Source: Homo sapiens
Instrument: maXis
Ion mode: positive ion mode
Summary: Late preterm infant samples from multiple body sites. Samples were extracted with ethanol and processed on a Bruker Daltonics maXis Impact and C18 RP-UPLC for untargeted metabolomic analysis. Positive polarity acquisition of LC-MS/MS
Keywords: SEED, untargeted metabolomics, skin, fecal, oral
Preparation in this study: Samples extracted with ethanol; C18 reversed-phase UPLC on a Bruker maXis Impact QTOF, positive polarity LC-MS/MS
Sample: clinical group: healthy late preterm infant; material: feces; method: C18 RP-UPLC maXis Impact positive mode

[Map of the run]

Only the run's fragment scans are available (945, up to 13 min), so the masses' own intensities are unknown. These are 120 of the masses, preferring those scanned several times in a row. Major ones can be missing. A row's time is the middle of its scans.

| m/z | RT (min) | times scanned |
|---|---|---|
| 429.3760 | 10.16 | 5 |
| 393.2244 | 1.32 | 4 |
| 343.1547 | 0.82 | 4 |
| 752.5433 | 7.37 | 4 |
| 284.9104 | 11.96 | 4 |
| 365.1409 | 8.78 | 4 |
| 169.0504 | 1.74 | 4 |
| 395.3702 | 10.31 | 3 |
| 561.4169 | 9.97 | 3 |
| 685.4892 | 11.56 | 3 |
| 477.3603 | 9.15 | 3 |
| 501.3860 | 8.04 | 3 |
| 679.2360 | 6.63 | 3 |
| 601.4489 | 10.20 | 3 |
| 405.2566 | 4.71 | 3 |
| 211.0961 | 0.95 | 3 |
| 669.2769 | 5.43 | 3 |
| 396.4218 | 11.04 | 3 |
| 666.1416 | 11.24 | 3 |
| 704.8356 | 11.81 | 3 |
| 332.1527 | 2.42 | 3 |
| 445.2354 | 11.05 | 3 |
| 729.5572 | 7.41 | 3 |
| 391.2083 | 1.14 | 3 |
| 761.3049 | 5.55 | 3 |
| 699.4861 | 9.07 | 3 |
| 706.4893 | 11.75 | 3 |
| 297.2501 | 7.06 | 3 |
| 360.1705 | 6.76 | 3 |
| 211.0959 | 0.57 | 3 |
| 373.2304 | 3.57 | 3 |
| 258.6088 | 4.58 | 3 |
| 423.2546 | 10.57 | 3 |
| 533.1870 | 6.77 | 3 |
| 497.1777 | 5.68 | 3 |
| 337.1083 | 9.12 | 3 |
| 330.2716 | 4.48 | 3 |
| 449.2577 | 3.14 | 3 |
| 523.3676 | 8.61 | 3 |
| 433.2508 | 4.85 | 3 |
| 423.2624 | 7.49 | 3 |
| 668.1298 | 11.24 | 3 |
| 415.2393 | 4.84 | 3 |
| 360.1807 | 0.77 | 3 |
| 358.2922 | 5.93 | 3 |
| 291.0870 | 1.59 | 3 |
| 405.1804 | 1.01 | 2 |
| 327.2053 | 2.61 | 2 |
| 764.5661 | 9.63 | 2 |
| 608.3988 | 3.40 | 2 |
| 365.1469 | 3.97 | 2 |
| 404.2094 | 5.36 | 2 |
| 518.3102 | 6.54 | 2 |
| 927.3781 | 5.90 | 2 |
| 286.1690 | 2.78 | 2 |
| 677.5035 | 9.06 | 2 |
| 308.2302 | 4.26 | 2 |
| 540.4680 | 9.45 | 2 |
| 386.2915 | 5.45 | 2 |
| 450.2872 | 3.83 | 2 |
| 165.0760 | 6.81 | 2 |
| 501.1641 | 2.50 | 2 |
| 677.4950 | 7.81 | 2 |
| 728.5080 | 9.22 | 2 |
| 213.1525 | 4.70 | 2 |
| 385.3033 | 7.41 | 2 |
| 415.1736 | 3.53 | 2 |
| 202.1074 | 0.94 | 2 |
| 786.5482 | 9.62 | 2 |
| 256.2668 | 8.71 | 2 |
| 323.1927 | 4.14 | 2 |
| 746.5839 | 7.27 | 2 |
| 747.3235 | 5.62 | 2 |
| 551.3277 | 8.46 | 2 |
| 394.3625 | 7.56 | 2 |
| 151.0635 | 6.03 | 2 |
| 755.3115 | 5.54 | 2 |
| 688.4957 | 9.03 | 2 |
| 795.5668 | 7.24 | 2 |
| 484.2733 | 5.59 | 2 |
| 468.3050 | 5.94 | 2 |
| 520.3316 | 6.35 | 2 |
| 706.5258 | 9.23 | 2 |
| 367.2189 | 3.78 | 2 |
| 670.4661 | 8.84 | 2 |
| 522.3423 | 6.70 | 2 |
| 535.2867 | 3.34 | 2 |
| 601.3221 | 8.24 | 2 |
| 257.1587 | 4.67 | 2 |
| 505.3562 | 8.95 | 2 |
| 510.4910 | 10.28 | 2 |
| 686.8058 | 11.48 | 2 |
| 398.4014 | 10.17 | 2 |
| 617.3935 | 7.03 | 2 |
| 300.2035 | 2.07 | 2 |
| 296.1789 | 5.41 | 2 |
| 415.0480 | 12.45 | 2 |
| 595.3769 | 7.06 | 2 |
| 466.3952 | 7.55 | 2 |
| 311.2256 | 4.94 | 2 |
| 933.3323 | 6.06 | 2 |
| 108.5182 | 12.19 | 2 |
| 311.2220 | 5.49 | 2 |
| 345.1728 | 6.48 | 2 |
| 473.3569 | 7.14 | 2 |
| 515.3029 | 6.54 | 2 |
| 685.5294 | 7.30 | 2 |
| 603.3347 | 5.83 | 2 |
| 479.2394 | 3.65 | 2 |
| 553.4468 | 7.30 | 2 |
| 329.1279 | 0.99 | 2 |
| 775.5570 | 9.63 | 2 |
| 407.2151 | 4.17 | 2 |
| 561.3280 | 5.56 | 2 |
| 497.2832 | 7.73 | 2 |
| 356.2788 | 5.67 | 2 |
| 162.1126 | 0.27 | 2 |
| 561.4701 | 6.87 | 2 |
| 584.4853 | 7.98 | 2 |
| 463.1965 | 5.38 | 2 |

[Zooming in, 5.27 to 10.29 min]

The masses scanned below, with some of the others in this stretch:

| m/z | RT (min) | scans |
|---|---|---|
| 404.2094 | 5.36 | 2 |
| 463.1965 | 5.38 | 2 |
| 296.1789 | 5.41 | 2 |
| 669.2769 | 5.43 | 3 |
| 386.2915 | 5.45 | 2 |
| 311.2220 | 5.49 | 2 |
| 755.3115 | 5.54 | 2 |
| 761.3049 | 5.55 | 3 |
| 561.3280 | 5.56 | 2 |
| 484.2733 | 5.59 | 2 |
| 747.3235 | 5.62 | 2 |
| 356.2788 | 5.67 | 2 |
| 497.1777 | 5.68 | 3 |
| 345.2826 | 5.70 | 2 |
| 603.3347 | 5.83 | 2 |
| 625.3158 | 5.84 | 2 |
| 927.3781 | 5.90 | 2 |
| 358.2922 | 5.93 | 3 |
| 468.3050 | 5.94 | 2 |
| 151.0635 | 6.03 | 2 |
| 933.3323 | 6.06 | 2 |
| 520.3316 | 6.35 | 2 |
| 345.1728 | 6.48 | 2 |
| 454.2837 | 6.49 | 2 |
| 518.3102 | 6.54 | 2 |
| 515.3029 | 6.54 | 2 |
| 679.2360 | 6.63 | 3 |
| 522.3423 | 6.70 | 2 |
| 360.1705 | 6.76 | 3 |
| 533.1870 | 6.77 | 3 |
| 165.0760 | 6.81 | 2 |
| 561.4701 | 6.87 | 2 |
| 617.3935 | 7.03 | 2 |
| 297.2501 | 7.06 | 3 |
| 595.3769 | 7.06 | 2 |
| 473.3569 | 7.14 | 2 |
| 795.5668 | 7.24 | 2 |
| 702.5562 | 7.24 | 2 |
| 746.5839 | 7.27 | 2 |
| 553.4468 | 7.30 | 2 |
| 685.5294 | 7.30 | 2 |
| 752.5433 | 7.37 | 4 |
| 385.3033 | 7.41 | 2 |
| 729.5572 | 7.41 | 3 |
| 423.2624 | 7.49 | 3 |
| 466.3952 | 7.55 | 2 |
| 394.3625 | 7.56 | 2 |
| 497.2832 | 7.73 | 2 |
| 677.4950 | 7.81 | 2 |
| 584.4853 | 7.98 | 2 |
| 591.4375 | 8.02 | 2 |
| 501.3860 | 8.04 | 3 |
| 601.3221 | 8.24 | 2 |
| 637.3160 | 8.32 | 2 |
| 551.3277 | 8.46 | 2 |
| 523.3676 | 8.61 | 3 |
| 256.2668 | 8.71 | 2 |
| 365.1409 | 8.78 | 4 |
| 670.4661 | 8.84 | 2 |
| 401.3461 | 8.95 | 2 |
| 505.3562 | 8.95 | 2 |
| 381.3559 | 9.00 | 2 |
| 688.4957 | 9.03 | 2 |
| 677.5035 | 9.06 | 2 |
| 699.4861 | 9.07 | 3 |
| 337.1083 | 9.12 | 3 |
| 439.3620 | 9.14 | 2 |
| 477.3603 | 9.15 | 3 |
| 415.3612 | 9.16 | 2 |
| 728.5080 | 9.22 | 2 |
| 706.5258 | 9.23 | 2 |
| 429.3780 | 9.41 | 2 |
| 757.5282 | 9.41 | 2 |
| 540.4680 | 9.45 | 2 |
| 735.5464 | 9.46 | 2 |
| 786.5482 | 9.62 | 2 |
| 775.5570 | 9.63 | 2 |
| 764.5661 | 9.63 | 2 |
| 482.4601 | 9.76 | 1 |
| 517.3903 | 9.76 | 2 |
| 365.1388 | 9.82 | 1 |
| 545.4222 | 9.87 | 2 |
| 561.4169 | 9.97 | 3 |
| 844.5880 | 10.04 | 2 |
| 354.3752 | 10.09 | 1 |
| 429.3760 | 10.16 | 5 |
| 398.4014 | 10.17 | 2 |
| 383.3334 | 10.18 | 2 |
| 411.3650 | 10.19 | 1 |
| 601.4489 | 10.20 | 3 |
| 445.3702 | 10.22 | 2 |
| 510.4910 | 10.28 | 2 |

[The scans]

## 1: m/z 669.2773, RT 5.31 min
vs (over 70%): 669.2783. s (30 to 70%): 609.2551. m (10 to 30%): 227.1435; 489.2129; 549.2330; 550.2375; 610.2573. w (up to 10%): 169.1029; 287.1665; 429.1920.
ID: Tentative composition C30H46NaO15+. Estimated probability 0.69.
Annotated peaks: m/z 169.1029 C13H13+; m/z 429.1920 C22H30NaO7+; m/z 489.2129 C24H34NaO9+; m/z 609.2551 C28H42NaO13+; m/z 669.2783 C30H46NaO15+ precursor

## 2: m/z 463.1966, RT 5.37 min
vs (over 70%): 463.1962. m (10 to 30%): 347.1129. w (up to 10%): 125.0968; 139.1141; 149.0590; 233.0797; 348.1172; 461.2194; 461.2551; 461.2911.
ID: Tentative composition C22H32NaO9+. A better scan would help confirm this. Estimated probability 0.78.
Annotated peaks: m/z 125.0968 C8H13O+; m/z 139.1141 C9H15O+; m/z 347.1129 C16H20NaO7+; m/z 463.1962 C22H32NaO9+ precursor

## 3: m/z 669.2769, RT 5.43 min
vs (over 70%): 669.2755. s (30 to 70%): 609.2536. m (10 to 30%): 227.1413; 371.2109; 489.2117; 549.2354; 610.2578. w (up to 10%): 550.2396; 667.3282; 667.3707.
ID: Ion C30H46NaO15+, likely [M+Na]+ of C30H46O15; structure open. Estimated probability 0.73.
Annotated peaks: m/z 227.1413 C14H20NaO+; m/z 371.2109 C19H31O7+; m/z 489.2117 C24H34NaO9+; m/z 609.2536 C28H42NaO13+; m/z 669.2755 C30H46NaO15+ precursor

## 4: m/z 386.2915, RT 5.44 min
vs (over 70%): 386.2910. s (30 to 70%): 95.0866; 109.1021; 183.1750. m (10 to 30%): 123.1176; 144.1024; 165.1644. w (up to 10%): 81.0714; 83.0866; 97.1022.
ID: Ion C21H40NO5+, likely [M+H]+ of C21H39NO5; structure open. Estimated probability 0.85.
Annotated peaks: m/z 81.0714 C6H9+; m/z 83.0866 C6H11+; m/z 95.0866 C7H11+; m/z 97.1022 C7H13+; m/z 109.1021 C8H13+; m/z 123.1176 C9H15+; m/z 144.1024 C7H14NO2+; m/z 165.1644 C12H21+; m/z 183.1750 C12H23O+; m/z 386.2910 C21H40NO5+ precursor

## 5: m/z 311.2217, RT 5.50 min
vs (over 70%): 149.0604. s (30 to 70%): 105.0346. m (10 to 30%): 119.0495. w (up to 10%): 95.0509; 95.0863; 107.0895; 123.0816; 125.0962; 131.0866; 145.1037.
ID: Tentative composition C18H31O4+. A better scan would help confirm this. Estimated probability 0.78.
Structure candidates for C18H30O4 [M+H]+, most likely first: Sterebin A, CC(=O)C=CC1C(C)(O)C(O)C(O)C2C(C)(C)CCCC21C (0.19); other (0.81)
Annotated peaks: m/z 95.0509 C6H7O+; m/z 95.0863 C7H11+; m/z 105.0346 C7H5O+; m/z 119.0495 C8H7O+; m/z 123.0816 C8H11O+; m/z 125.0962 C8H13O+; m/z 131.0866 C10H11+; m/z 145.1037 C11H13+; m/z 149.0604 C9H9O2+

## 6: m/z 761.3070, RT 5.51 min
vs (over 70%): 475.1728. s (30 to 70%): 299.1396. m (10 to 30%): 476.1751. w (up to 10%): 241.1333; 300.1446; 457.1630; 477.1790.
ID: Ion C39H45N4O12+, likely [M+H]+ of C39H44N4O12; structure open. Estimated probability 0.89. Class: Tetrapyrroles and derivatives.
Structure candidates for C39H44N4O12 [M+H]+, most likely first: Bilirubin glucuronide, C=CC1=C(C)C(=Cc2[nH]c(Cc3[nH]c(C=C4NC(=O)C(C)=C4C=C)c(C)c3CCC(=O)O)c(CCC(=O)OC3OC(C(=O)O)C(O)C(O)C3O)c2C)NC1=O (0.22); mono(glucosyluronic acid)bilirubin, C=CC1=C(C)C(=Cc2[nH]c(Cc3[nH]c(C=C4NC(=O)C(C)=C4C=C)c(C)c3CCC(=O)OC3OC(C(=O)O)C(O)C(O)C3O)c(CCC(=O)O)c2C)NC1=O (0.13); C=CC1=C(C)C(=Cc2[nH]c(Cc3[nH]c(C=C4NC(=O)C(C)=C4C=C)c(C)c3CCC(=O)O)c(CCC(=O)OC3C(O)OC(C(=O)O)C(O)C3O)c2C)NC1=O (0.12); C=CC1=C(C)C(=Cc2[nH]c(Cc3[nH]c(C=C4NC(=O)C(C)=C4C=C)c(C)c3CCC(=O)OC3C(O)C(O)OC(C(=O)O)C3O)c(CCC(=O)O)c2C)NC1=O (0.04); C=CC1=C(C)C(=Cc2[nH]c(Cc3[nH]c(C=C4NC(=O)C(C)=C4C=C)c(C)c3CCC(=O)O)c(CCC(=O)OC3C(O)C(O)OC(C(=O)O)C3O)c2C)NC1=O (0.03); other (0.46)

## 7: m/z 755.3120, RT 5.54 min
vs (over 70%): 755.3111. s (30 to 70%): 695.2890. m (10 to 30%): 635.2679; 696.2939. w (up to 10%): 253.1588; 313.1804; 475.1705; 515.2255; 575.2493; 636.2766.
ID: Tentative composition C34H52NaO17+. Estimated probability 0.67.
Annotated peaks: m/z 515.2255 C26H36NaO9+; m/z 575.2493 C28H40NaO11+; m/z 695.2890 C32H48NaO15+; m/z 755.3111 C34H52NaO17+ precursor

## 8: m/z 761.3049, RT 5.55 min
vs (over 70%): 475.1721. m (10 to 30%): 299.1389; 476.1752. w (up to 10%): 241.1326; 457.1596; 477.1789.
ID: Ion C39H45N4O12+, likely [M+H]+ of C39H44N4O12; structure open. Estimated probability 0.83. Class: Tetrapyrroles and derivatives. A better scan would help confirm this.
Structure candidates for C39H44N4O12 [M+H]+, most likely first: Bilirubin glucuronide, C=CC1=C(C)C(=Cc2[nH]c(Cc3[nH]c(C=C4NC(=O)C(C)=C4C=C)c(C)c3CCC(=O)O)c(CCC(=O)OC3OC(C(=O)O)C(O)C(O)C3O)c2C)NC1=O (0.18); mono(glucosyluronic acid)bilirubin, C=CC1=C(C)C(=Cc2[nH]c(Cc3[nH]c(C=C4NC(=O)C(C)=C4C=C)c(C)c3CCC(=O)OC3OC(C(=O)O)C(O)C(O)C3O)c(CCC(=O)O)c2C)NC1=O (0.10); C=CC1=C(C)C(=Cc2[nH]c(Cc3[nH]c(C=C4NC(=O)C(C)=C4C=C)c(C)c3CCC(=O)O)c(CCC(=O)OC3C(O)OC(C(=O)O)C(O)C3O)c2C)NC1=O (0.10); C=CC1=C(C)C(=Cc2[nH]c(Cc3[nH]c(C=C4NC(=O)C(C)=C4C=C)c(C)c3CCC(=O)OC3C(O)C(O)OC(C(=O)O)C3O)c(CCC(=O)O)c2C)NC1=O (0.03); C=CC1=C(C)C(=Cc2[nH]c(Cc3[nH]c(C=C4NC(=O)C(C)=C4C=C)c(C)c3CCC(=O)O)c(CCC(=O)OC3C(O)C(O)OC(C(=O)O)C3O)c2C)NC1=O (0.03); other (0.56)

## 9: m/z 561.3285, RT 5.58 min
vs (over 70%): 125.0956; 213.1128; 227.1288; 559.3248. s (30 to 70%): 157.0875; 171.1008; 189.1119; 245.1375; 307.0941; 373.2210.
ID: Tentative composition C28H49O11+.
Annotated peaks: m/z 125.0956 C8H13O+; m/z 157.0875 C8H13O3+; m/z 171.1008 C9H15O3+; m/z 189.1119 C9H17O4+; m/z 213.1128 C11H17O4+; m/z 227.1288 C12H19O4+; m/z 245.1375 C12H21O5+; m/z 373.2210 C19H33O7+

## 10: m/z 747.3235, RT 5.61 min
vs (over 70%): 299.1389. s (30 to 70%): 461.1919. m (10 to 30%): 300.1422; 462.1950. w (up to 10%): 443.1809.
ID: [M+H]+ of C39H46N4O11; a weak lead is C=CC1=C(C)C(=Cc2[nH]c(Cc3[nH]c(C=C4NC(=O)C(C)=C4C=C)c(C)c3CCC(=O)OCC3OC(O)C(O)C(O)C3O)c(CCC(=O)O)c2C)NC1=O or something close to it. A better scan would help confirm this. Estimated probability 0.51.
Structure candidates for C39H46N4O11 [M+H]+, most likely first: C=CC1=C(C)C(=Cc2[nH]c(Cc3[nH]c(C=C4NC(=O)C(C)=C4C=C)c(C)c3CCC(=O)OCC3OC(O)C(O)C(O)C3O)c(CCC(=O)O)c2C)NC1=O (0.07); C=CC1=C(C)C(=Cc2[nH]c(Cc3[nH]c(C=C4NC(=O)C(C)=C4C=C)c(C)c3CCC(=O)O)c(CCC(=O)OC3OC(CO)C(O)C(O)C3O)c2C)NC1=O (0.06); other (0.87)

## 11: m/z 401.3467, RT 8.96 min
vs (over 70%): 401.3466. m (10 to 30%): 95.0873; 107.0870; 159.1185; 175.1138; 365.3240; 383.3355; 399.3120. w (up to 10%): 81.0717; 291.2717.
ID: Likely 7-Oxocholesterol, CC(C)CCCC(C)C1CCC2C3C(=O)C=C4CC(O)CCC4(C)C3CCC12C or a close isomer (C27H44O2, [M+H]+). A better scan would help confirm this. Estimated probability 0.73.
Structure candidates for C27H44O2 [M+H]+, most likely first: 7-Oxocholesterol, CC(C)CCCC(C)C1CCC2C3C(=O)C=C4CC(O)CCC4(C)C3CCC12C (0.36); CC(C)CCCC(C)C1CCC2C3C=CC45OC4C(O)CCC5(C)C3CCC12C (0.09); CC(C)CCCC(C)C1CCC2C3C(=O)C=C4CCCC(O)C4(C)C3CCC12C (0.08); CC(C)CCCC(C)C1CCC2C3C(C=O)=C4CC(O)CCC4(C)C3CCC12C (0.03); other (0.44)
Annotated peaks: m/z 81.0717 C6H9+; m/z 95.0873 C7H11+; m/z 107.0870 C8H11+; m/z 159.1185 C12H15+; m/z 175.1138 C12H15O+; m/z 291.2717 C20H35O+; m/z 365.3240 C27H41+; m/z 383.3355 C27H43O+; m/z 401.3466 C27H45O2+ precursor

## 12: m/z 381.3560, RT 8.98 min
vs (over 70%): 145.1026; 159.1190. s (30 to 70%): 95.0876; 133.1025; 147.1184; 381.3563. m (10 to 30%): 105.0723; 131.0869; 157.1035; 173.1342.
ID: Ion C28H45+, likely [M+H-2H2O]+ of C28H48O2; structure open. Estimated probability 0.72.
Annotated peaks: m/z 95.0876 C7H11+; m/z 105.0723 C8H9+; m/z 131.0869 C10H11+; m/z 133.1025 C10H13+; m/z 145.1026 C11H13+; m/z 147.1184 C11H15+; m/z 157.1035 C12H13+; m/z 159.1190 C12H15+; m/z 173.1342 C13H17+; m/z 381.3563 C28H45+ precursor

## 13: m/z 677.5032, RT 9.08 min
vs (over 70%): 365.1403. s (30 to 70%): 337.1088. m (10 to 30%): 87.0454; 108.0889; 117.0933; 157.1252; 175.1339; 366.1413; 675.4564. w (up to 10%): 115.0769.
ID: Tentative composition C37H70N2NaO7+. A better scan would help confirm this.

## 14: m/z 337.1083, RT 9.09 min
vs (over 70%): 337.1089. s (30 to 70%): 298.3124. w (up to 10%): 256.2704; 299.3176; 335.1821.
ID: Tentative composition C18H18NaO5+. A better scan would help confirm this.

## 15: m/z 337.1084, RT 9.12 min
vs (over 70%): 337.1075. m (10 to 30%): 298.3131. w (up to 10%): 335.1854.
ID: Tentative composition C18H18NaO5+. A better scan would help confirm this.

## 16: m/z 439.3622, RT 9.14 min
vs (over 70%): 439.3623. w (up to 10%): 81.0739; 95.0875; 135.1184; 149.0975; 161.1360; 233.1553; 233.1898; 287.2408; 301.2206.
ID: Ion C30H47O2+, likely [M+H]+ of C30H46O2; structure open. A better scan would help confirm this. Estimated probability 0.85.
Annotated peaks: m/z 95.0875 C7H11+; m/z 135.1184 C10H15+; m/z 149.0975 C10H13O+; m/z 233.1553 C15H21O2+; m/z 233.1898 C16H25O+; m/z 287.2408 C20H31O+; m/z 301.2206 C20H29O2+; m/z 439.3623 C30H47O2+ precursor

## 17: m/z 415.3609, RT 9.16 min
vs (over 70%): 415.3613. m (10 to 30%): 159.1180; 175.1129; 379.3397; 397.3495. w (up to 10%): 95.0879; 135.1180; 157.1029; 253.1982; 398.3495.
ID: Ion C28H47O2+, likely [M+H]+ of C28H46O2; structure open. Estimated probability 0.82. Class: Steroids and steroid derivatives.
Structure candidates for C28H46O2 [M+H]+, most likely first: CC(C)C(C)CCC(C)C1CCC2C3C(C=O)=C4CC(O)CCC4(C)C3CCC12C (0.17); 7-Ketocampesterol, CC(C)C(C)CCC(C)C1CCC2C3C(=O)C=C4CC(O)CCC4(C)C3CCC12C (0.12); CCC(CCCC1CCC2C3C(=O)C=C4CC(O)CCC4(C)C3CCC12C)C(C)C (0.03); other (0.68)
Annotated peaks: m/z 95.0879 C7H11+; m/z 135.1180 C10H15+; m/z 157.1029 C12H13+; m/z 159.1180 C12H15+; m/z 175.1129 C12H15O+; m/z 379.3397 C28H43+; m/z 397.3495 C28H45O+; m/z 415.3613 C28H47O2+ precursor

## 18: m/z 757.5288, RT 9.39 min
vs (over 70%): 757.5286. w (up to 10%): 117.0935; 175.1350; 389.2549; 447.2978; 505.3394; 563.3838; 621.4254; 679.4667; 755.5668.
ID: Tentative composition C42H75N2NaO6P+. Another ion of the same compound would help confirm this. Estimated probability 0.87.
Annotated peaks: m/z 117.0935 C6H13O2+; m/z 757.5286 C42H75N2NaO6P+ precursor

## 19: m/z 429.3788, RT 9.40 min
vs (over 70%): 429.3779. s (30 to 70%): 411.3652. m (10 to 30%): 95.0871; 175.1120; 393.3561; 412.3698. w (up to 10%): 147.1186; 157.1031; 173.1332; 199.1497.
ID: [M+H]+ of C29H48O2; a weak lead is CCC(CCC(C)C1CCC2C3C(=O)C=C4CC(O)CCC4(C)C3CCC12C)C(C)C or something close to it. Estimated probability 0.51. Class: Steroids and steroid derivatives.
Structure candidates for C29H48O2 [M+H]+, most likely first: CCC(CCC(C)C1CCC2C3C(=O)C=C4CC(O)CCC4(C)C3CCC12C)C(C)C (0.35); CCC(CCC(C)C1CCC2C3C(C=O)=C4CC(O)CCC4(C)C3CCC12C)C(C)C (0.07); Stigmastane-3,6-dione, CCC(CCC(C)C1CCC2C3CC(=O)C4CC(=O)CCC4(C)C3CCC12C)C(C)C (0.05); other (0.53)
Annotated peaks: m/z 95.0871 C7H11+; m/z 147.1186 C11H15+; m/z 157.1031 C12H13+; m/z 173.1332 C13H17+; m/z 175.1120 C12H15O+; m/z 199.1497 C15H19+; m/z 393.3561 C29H45+; m/z 411.3652 C29H47O+; m/z 429.3779 C29H49O2+ precursor

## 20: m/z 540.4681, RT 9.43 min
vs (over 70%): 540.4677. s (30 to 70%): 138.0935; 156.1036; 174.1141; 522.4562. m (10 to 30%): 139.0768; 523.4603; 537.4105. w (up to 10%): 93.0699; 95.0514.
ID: Probably Cer 32:2;O4, C32H61NO5, as [M+H]+. A better scan would help confirm this. Estimated probability 0.78.
Annotated peaks: m/z 93.0699 C7H9+; m/z 95.0514 C6H7O+; m/z 138.0935 C8H12NO+; m/z 139.0768 C8H11O2+; m/z 156.1036 C8H14NO2+; m/z 174.1141 C8H16NO3+; m/z 522.4562 C32H60NO4+; m/z 540.4677 C32H62NO5+ precursor

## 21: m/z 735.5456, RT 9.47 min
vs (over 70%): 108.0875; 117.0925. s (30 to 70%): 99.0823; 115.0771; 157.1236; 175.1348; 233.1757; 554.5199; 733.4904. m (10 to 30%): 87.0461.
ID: Tentative composition C42H76N2O6P+. A better scan would help confirm this. Estimated probability 0.69.
Annotated peaks: m/z 87.0461 C4H7O2+; m/z 99.0823 C6H11O+; m/z 115.0771 C6H11O2+; m/z 117.0925 C6H13O2+; m/z 157.1236 C9H17O2+

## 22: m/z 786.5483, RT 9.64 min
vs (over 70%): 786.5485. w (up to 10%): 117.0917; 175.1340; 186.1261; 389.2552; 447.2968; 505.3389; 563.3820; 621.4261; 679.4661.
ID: Tentative composition C44H78NNaO7P+. Another ion of the same compound would help confirm this.

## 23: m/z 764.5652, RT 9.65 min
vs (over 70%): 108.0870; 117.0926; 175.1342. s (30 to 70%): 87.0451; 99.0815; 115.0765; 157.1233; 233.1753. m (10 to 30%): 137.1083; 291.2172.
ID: Tentative composition C44H79NO7P+. A better scan would help confirm this. Estimated probability 0.70.
Annotated peaks: m/z 87.0451 C4H7O2+; m/z 99.0815 C6H11O+; m/z 115.0765 C6H11O2+; m/z 117.0926 C6H13O2+; m/z 157.1233 C9H17O2+; m/z 175.1342 C9H19O3+; m/z 233.1753 C12H25O4+

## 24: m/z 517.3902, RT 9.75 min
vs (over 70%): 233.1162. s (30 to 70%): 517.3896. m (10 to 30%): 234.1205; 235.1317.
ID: Tentative composition C30H54NaO5+. Another ion of the same compound would help confirm this. Estimated probability 0.67.

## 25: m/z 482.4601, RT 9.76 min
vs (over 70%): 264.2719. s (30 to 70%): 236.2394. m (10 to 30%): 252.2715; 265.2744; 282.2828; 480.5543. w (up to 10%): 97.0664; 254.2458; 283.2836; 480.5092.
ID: Probably Cer 30:1;O2, C30H59NO3, as [M+H]+. Estimated probability 0.74.
Annotated peaks: m/z 97.0664 C6H9O+; m/z 236.2394 C16H30N+; m/z 252.2715 C17H34N+; m/z 264.2719 C18H34N+; m/z 282.2828 C18H36NO+

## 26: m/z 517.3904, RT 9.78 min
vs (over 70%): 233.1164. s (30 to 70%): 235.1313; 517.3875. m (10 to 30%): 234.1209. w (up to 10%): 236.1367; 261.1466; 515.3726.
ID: Ion C30H54NaO5+, likely [M+Na]+ of C30H54O5; structure open. A better scan would help confirm this. Estimated probability 0.78.
Annotated peaks: m/z 235.1313 C12H20NaO3+; m/z 261.1466 C14H22NaO3+; m/z 517.3875 C30H54NaO5+ precursor

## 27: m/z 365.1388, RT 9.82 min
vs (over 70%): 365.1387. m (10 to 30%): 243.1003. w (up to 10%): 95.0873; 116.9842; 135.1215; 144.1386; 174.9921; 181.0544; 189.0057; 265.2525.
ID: Tentative composition C20H22NaO5+. A better scan would help confirm this.

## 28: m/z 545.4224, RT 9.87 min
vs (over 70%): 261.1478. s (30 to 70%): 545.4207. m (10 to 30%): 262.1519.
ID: Ion C32H58NaO5+, likely [M+Na]+ of C32H58O5; structure open. Estimated probability 0.88.
Structure candidates for C32H58O5 [M+Na]+, most likely first: CCCCCCCCCCCCCCCCCC(=O)OC1CCC(C)C23OC(C)C(CC(O)C12C)C3O (in silico) (0.04); CCCCCCCCCCCCCCCCCC(=O)OC1CCC(O)C2CC(=O)OC(C)CCCCC12 (in silico) (0.03); CCCCCCCCCCCCCCCCCOC1OC2OC3(C)CCC4C(C)CCC(C1C)C24OO3 (in silico) (0.03); other (0.90)

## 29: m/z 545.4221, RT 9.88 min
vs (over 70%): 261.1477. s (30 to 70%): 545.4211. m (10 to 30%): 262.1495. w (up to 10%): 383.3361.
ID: Ion C32H58NaO5+, likely [M+Na]+ of C32H58O5; structure open. Estimated probability 0.87.
Structure candidates for C32H58O5 [M+Na]+, most likely first: CCCCCCCCCCCCCCCCCC(=O)OC1CCC(C)C23OC(C)C(CC(O)C12C)C3O (in silico) (0.04); CCCCCCCCCCCCCCCCCC(=O)OC1CCC(O)C2CC(=O)OC(C)CCCCC12 (in silico) (0.03); CCCCCCCCCCCCCCCCCOC1OC2OC3(C)CCC4C(C)CCC(C1C)C24OO3 (in silico) (0.03); other (0.90)

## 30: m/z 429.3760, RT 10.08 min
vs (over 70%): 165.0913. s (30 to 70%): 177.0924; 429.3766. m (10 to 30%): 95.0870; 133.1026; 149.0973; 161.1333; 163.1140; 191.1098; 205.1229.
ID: Tentative composition C29H49O2+. Estimated probability 0.52.
Annotated peaks: m/z 95.0870 C7H11+; m/z 133.1026 C10H13+; m/z 149.0973 C10H13O+; m/z 161.1333 C12H17+; m/z 163.1140 C11H15O+; m/z 165.0913 C10H13O2+; m/z 177.0924 C11H13O2+; m/z 191.1098 C12H15O2+; m/z 205.1229 C13H17O2+; m/z 429.3766 C29H49O2+ precursor

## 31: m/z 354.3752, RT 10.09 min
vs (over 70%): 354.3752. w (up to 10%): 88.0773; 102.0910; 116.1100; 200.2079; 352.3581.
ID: Ion C23H48NO+, likely [M+H]+ of C23H47NO; structure open. Estimated probability 0.86. Class: Fatty Acyls. A better scan would help confirm this.
Annotated peaks: m/z 88.0773 C4H10NO+; m/z 102.0910 C5H12NO+; m/z 354.3752 C23H48NO+ precursor

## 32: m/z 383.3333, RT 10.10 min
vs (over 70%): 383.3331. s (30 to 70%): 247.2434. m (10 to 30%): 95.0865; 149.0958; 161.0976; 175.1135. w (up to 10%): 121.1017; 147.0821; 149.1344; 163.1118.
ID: Tentatively CC(C)CCCC(C)C1CCC2C3=CC=C4CC(=O)CCC4(C)C3CCC21C (C27H42O, [M+H]+). Estimated probability 0.64. Class: Steroids and steroid derivatives.
Structure candidates for C27H42O [M+H]+, most likely first: CC(C)CCCC(C)C1CCC2C3=CC=C4CC(=O)CCC4(C)C3CCC21C (0.64); 3,5-cholestadien-7-one, CC(C)CCCC(C)C1CCC2C3C(=O)C=C4C=CCCC4(C)C3CCC12C (0.10); other (0.26)
Annotated peaks: m/z 95.0865 C7H11+; m/z 121.1017 C9H13+; m/z 147.0821 C10H11O+; m/z 149.0958 C10H13O+; m/z 149.1344 C11H17+; m/z 161.0976 C11H13O+; m/z 163.1118 C11H15O+; m/z 175.1135 C12H15O+; m/z 247.2434 C18H31+

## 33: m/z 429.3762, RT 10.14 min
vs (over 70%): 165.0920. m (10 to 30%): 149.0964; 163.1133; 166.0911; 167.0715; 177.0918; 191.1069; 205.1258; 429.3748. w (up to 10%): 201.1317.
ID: Tentative composition C29H49O2+. A better scan would help confirm this. Estimated probability 0.66.
Structure candidates for C29H48O2 [M+H]+, most likely first: C=C(C)CCCC(C)CCCC(C)CCCC1(C)CCc2c(C)c(O)c(C)c(C)c2O1 (0.24); other (0.76)
Annotated peaks: m/z 149.0964 C10H13O+; m/z 163.1133 C11H15O+; m/z 165.0920 C10H13O2+; m/z 177.0918 C11H13O2+; m/z 191.1069 C12H15O2+; m/z 205.1258 C13H17O2+; m/z 429.3748 C29H49O2+ precursor

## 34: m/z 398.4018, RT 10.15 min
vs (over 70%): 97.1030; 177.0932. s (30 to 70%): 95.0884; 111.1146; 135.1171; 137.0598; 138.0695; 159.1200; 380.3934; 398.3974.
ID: The ion is C25H52NO2+. A better scan would help confirm this.

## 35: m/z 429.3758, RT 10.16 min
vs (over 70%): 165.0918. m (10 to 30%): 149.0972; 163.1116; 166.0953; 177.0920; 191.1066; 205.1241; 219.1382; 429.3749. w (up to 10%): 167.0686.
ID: Tentative composition C29H49O2+. A better scan would help confirm this. Estimated probability 0.84.
Structure candidates for C29H48O2 [M+H]+, most likely first: Cc1c(C)c2c(c(C)c1O)CCC(C)(C=CCC(C)CCCC(C)CCCC(C)C)O2 (0.14); Cc1c(C)c2c(c(C)c1O)CCC(C)(CCCC(C)CCCC(C)CCC1CC1C)O2 (0.04); C=C(C)C(CCC(C)CCCC(C)C)CCC1(C)CCc2c(C)c(O)c(C)c(C)c2O1 (0.03); other (0.79)
Annotated peaks: m/z 149.0972 C10H13O+; m/z 163.1116 C11H15O+; m/z 165.0918 C10H13O2+; m/z 177.0920 C11H13O2+; m/z 191.1066 C12H15O2+; m/z 205.1241 C13H17O2+; m/z 219.1382 C14H19O2+; m/z 429.3749 C29H49O2+ precursor

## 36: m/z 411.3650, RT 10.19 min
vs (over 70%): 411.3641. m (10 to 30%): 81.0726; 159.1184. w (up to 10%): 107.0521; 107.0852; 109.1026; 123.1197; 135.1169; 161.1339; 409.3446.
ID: Tentative composition C29H47O+. Estimated probability 0.86. Class: Steroids and steroid derivatives. A better scan would help confirm this.
Structure candidates for C29H46O [M+H]+, most likely first: Stigmasta-3,5-dien-7-one, CCC(CCC(C)C1CCC2C3C(=O)C=C4C=CCCC4(C)C3CCC12C)C(C)C (0.29); CCC(CCC(C)C1CCC2C3=CC=C4CC(O)C=CC4(C)C3CCC21C)C(C)C (0.09); CCC(CCC(C)C1CCC2C3CC(=O)C4=CC=CCC4(C)C3CCC12C)C(C)C (0.03); C=C1CCC(O)CC1=CC=C1CCCC2(C)C1CCC2C(C)C=CC(CC)C(C)C (0.03); other (0.56)
Annotated peaks: m/z 107.0852 C8H11+; m/z 109.1026 C8H13+; m/z 135.1169 C10H15+; m/z 159.1184 C12H15+; m/z 161.1339 C12H17+; m/z 411.3641 C29H47O+ precursor

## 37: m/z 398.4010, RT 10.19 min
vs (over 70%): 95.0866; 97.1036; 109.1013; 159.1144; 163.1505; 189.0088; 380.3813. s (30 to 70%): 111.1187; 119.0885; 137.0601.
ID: The ion is C25H52NO2+. A better scan would help confirm this.

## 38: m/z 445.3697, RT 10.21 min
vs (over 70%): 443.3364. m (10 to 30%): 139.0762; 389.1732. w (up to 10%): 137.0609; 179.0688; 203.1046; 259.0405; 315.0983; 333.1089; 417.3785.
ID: Tentative composition C29H49O3+. A better scan would help confirm this. Some main peaks are unassigned, so the spectrum may be mixed.

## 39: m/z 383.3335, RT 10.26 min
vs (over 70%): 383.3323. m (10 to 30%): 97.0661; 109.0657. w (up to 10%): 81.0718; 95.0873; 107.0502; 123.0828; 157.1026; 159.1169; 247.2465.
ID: Tentatively Cholest-4,6-Dien-3-One, CC(C)CCCC(C)C1CCC2C3C=CC4=CC(=O)CCC4(C)C3CCC12C (C27H42O, [M+H]+). Estimated probability 0.62.
Structure candidates for C27H42O [M+H]+, most likely first: Cholest-4,6-Dien-3-One, CC(C)CCCC(C)C1CCC2C3C=CC4=CC(=O)CCC4(C)C3CCC12C (0.62); other (0.38)
Annotated peaks: m/z 81.0718 C6H9+; m/z 95.0873 C7H11+; m/z 97.0661 C6H9O+; m/z 107.0502 C7H7O+; m/z 109.0657 C7H9O+; m/z 123.0828 C8H11O+; m/z 157.1026 C12H13+; m/z 159.1169 C12H15+; m/z 383.3323 C27H43O+ precursor

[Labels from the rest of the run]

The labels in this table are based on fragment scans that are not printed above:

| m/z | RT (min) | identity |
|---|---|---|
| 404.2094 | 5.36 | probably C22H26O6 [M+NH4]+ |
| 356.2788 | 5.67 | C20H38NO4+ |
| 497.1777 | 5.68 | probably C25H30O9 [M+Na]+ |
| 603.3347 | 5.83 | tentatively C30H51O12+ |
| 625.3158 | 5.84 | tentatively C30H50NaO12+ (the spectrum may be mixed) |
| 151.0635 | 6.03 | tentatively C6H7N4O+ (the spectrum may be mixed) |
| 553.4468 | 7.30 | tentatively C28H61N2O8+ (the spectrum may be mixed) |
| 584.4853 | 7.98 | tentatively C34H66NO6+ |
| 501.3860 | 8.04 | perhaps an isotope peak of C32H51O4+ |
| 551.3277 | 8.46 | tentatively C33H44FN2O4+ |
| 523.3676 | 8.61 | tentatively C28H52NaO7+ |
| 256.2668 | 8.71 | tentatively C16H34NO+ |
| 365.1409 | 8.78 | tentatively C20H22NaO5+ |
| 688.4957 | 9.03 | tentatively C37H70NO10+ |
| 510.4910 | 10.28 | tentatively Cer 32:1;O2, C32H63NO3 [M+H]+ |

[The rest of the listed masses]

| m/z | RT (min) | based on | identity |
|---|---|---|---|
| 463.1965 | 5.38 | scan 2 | tentatively C22H32NaO9+ |
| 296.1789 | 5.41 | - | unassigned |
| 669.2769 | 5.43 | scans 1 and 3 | probably C30H46O15 [M+Na]+ |
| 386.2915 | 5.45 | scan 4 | probably C21H39NO5 [M+H]+ |
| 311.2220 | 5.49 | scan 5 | tentatively C18H31O4+ |
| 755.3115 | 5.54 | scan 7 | tentatively C34H52NaO17+ |
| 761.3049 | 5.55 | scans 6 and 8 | probably C39H44N4O12 [M+H]+ |
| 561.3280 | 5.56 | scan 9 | tentatively C28H49O11+ |
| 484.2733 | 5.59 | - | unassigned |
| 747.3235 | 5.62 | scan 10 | tentatively C=CC1=C(C)C(=Cc2[nH]c(Cc3[nH]c(C=C4NC(=O)C(C)=C4C=C)c(C)c3CCC(=O)OCC3OC(O)C(O)C(O)C3O)c(CCC(=O)O)c2C)NC1=O or an isomer, C39H46N4O11 [M+H]+ |
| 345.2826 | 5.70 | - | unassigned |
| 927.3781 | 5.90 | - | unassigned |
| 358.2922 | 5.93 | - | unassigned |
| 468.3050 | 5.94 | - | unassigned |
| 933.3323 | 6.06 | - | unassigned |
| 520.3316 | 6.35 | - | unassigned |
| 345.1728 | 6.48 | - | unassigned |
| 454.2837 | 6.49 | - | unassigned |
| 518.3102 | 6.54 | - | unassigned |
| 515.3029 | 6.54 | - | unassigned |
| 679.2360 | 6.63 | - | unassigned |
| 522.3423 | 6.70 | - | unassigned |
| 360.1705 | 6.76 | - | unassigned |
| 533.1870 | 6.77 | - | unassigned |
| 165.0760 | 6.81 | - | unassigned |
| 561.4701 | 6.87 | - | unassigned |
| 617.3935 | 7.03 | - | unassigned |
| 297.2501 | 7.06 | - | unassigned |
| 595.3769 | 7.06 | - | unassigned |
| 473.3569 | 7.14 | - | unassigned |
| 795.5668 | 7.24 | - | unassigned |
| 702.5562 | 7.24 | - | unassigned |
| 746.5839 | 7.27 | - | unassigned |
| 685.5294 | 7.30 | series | probably a PEG-type polymer or detergent, one of a series 44.026 Da apart in neutral mass |
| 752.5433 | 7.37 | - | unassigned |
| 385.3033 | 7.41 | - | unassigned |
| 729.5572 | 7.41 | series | probably a PEG-type polymer or detergent, one of a series 44.026 Da apart in neutral mass |
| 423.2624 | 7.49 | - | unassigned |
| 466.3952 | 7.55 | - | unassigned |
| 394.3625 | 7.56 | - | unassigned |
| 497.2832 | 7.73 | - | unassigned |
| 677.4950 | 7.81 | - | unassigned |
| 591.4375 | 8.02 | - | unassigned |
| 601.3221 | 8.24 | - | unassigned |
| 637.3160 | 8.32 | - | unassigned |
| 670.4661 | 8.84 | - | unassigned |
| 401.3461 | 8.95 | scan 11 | likely 7-Oxocholesterol or an isomer, C27H44O2 [M+H]+ |
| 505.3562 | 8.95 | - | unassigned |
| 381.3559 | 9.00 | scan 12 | probably C28H48O2 [M+H-2H2O]+ |
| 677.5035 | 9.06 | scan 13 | tentatively C37H70N2NaO7+ |
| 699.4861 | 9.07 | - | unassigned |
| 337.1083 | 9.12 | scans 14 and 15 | tentatively C18H18NaO5+ |
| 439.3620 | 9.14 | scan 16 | probably C30H46O2 [M+H]+ |
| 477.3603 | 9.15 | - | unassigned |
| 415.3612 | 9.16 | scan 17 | probably C28H46O2 [M+H]+ |
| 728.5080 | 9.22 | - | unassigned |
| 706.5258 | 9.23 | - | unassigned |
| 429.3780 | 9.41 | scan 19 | tentatively CCC(CCC(C)C1CCC2C3C(=O)C=C4CC(O)CCC4(C)C3CCC12C)C(C)C or an isomer, C29H48O2 [M+H]+ |
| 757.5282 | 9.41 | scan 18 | tentatively C42H75N2NaO6P+ |
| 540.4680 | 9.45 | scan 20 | likely Cer 32:2;O4, C32H61NO5 [M+H]+ |
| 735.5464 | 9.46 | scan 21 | tentatively C42H76N2O6P+ |
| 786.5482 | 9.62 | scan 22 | tentatively C44H78NNaO7P+ |
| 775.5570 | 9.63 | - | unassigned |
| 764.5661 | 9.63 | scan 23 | tentatively C44H79NO7P+ |
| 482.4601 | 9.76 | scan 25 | likely Cer 30:1;O2, C30H59NO3 [M+H]+ |
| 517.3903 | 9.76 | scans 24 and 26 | probably C30H54O5 [M+Na]+ |
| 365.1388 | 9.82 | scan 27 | tentatively C20H22NaO5+ |
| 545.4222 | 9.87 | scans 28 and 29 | probably C32H58O5 [M+Na]+ |
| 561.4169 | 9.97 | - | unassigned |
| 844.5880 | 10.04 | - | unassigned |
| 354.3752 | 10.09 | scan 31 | probably C23H47NO [M+H]+ |
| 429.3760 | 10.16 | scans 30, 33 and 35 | tentatively C29H49O2+ |
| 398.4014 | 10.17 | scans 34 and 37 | probably C25H52NO2+ |
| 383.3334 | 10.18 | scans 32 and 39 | tentatively CC(C)CCCC(C)C1CCC2C3=CC=C4CC(=O)CCC4(C)C3CCC21C, C27H42O [M+H]+ |
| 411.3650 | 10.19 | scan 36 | tentatively C29H47O+ |
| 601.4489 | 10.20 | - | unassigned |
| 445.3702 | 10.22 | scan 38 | tentatively C29H49O3+ (the spectrum may be mixed) |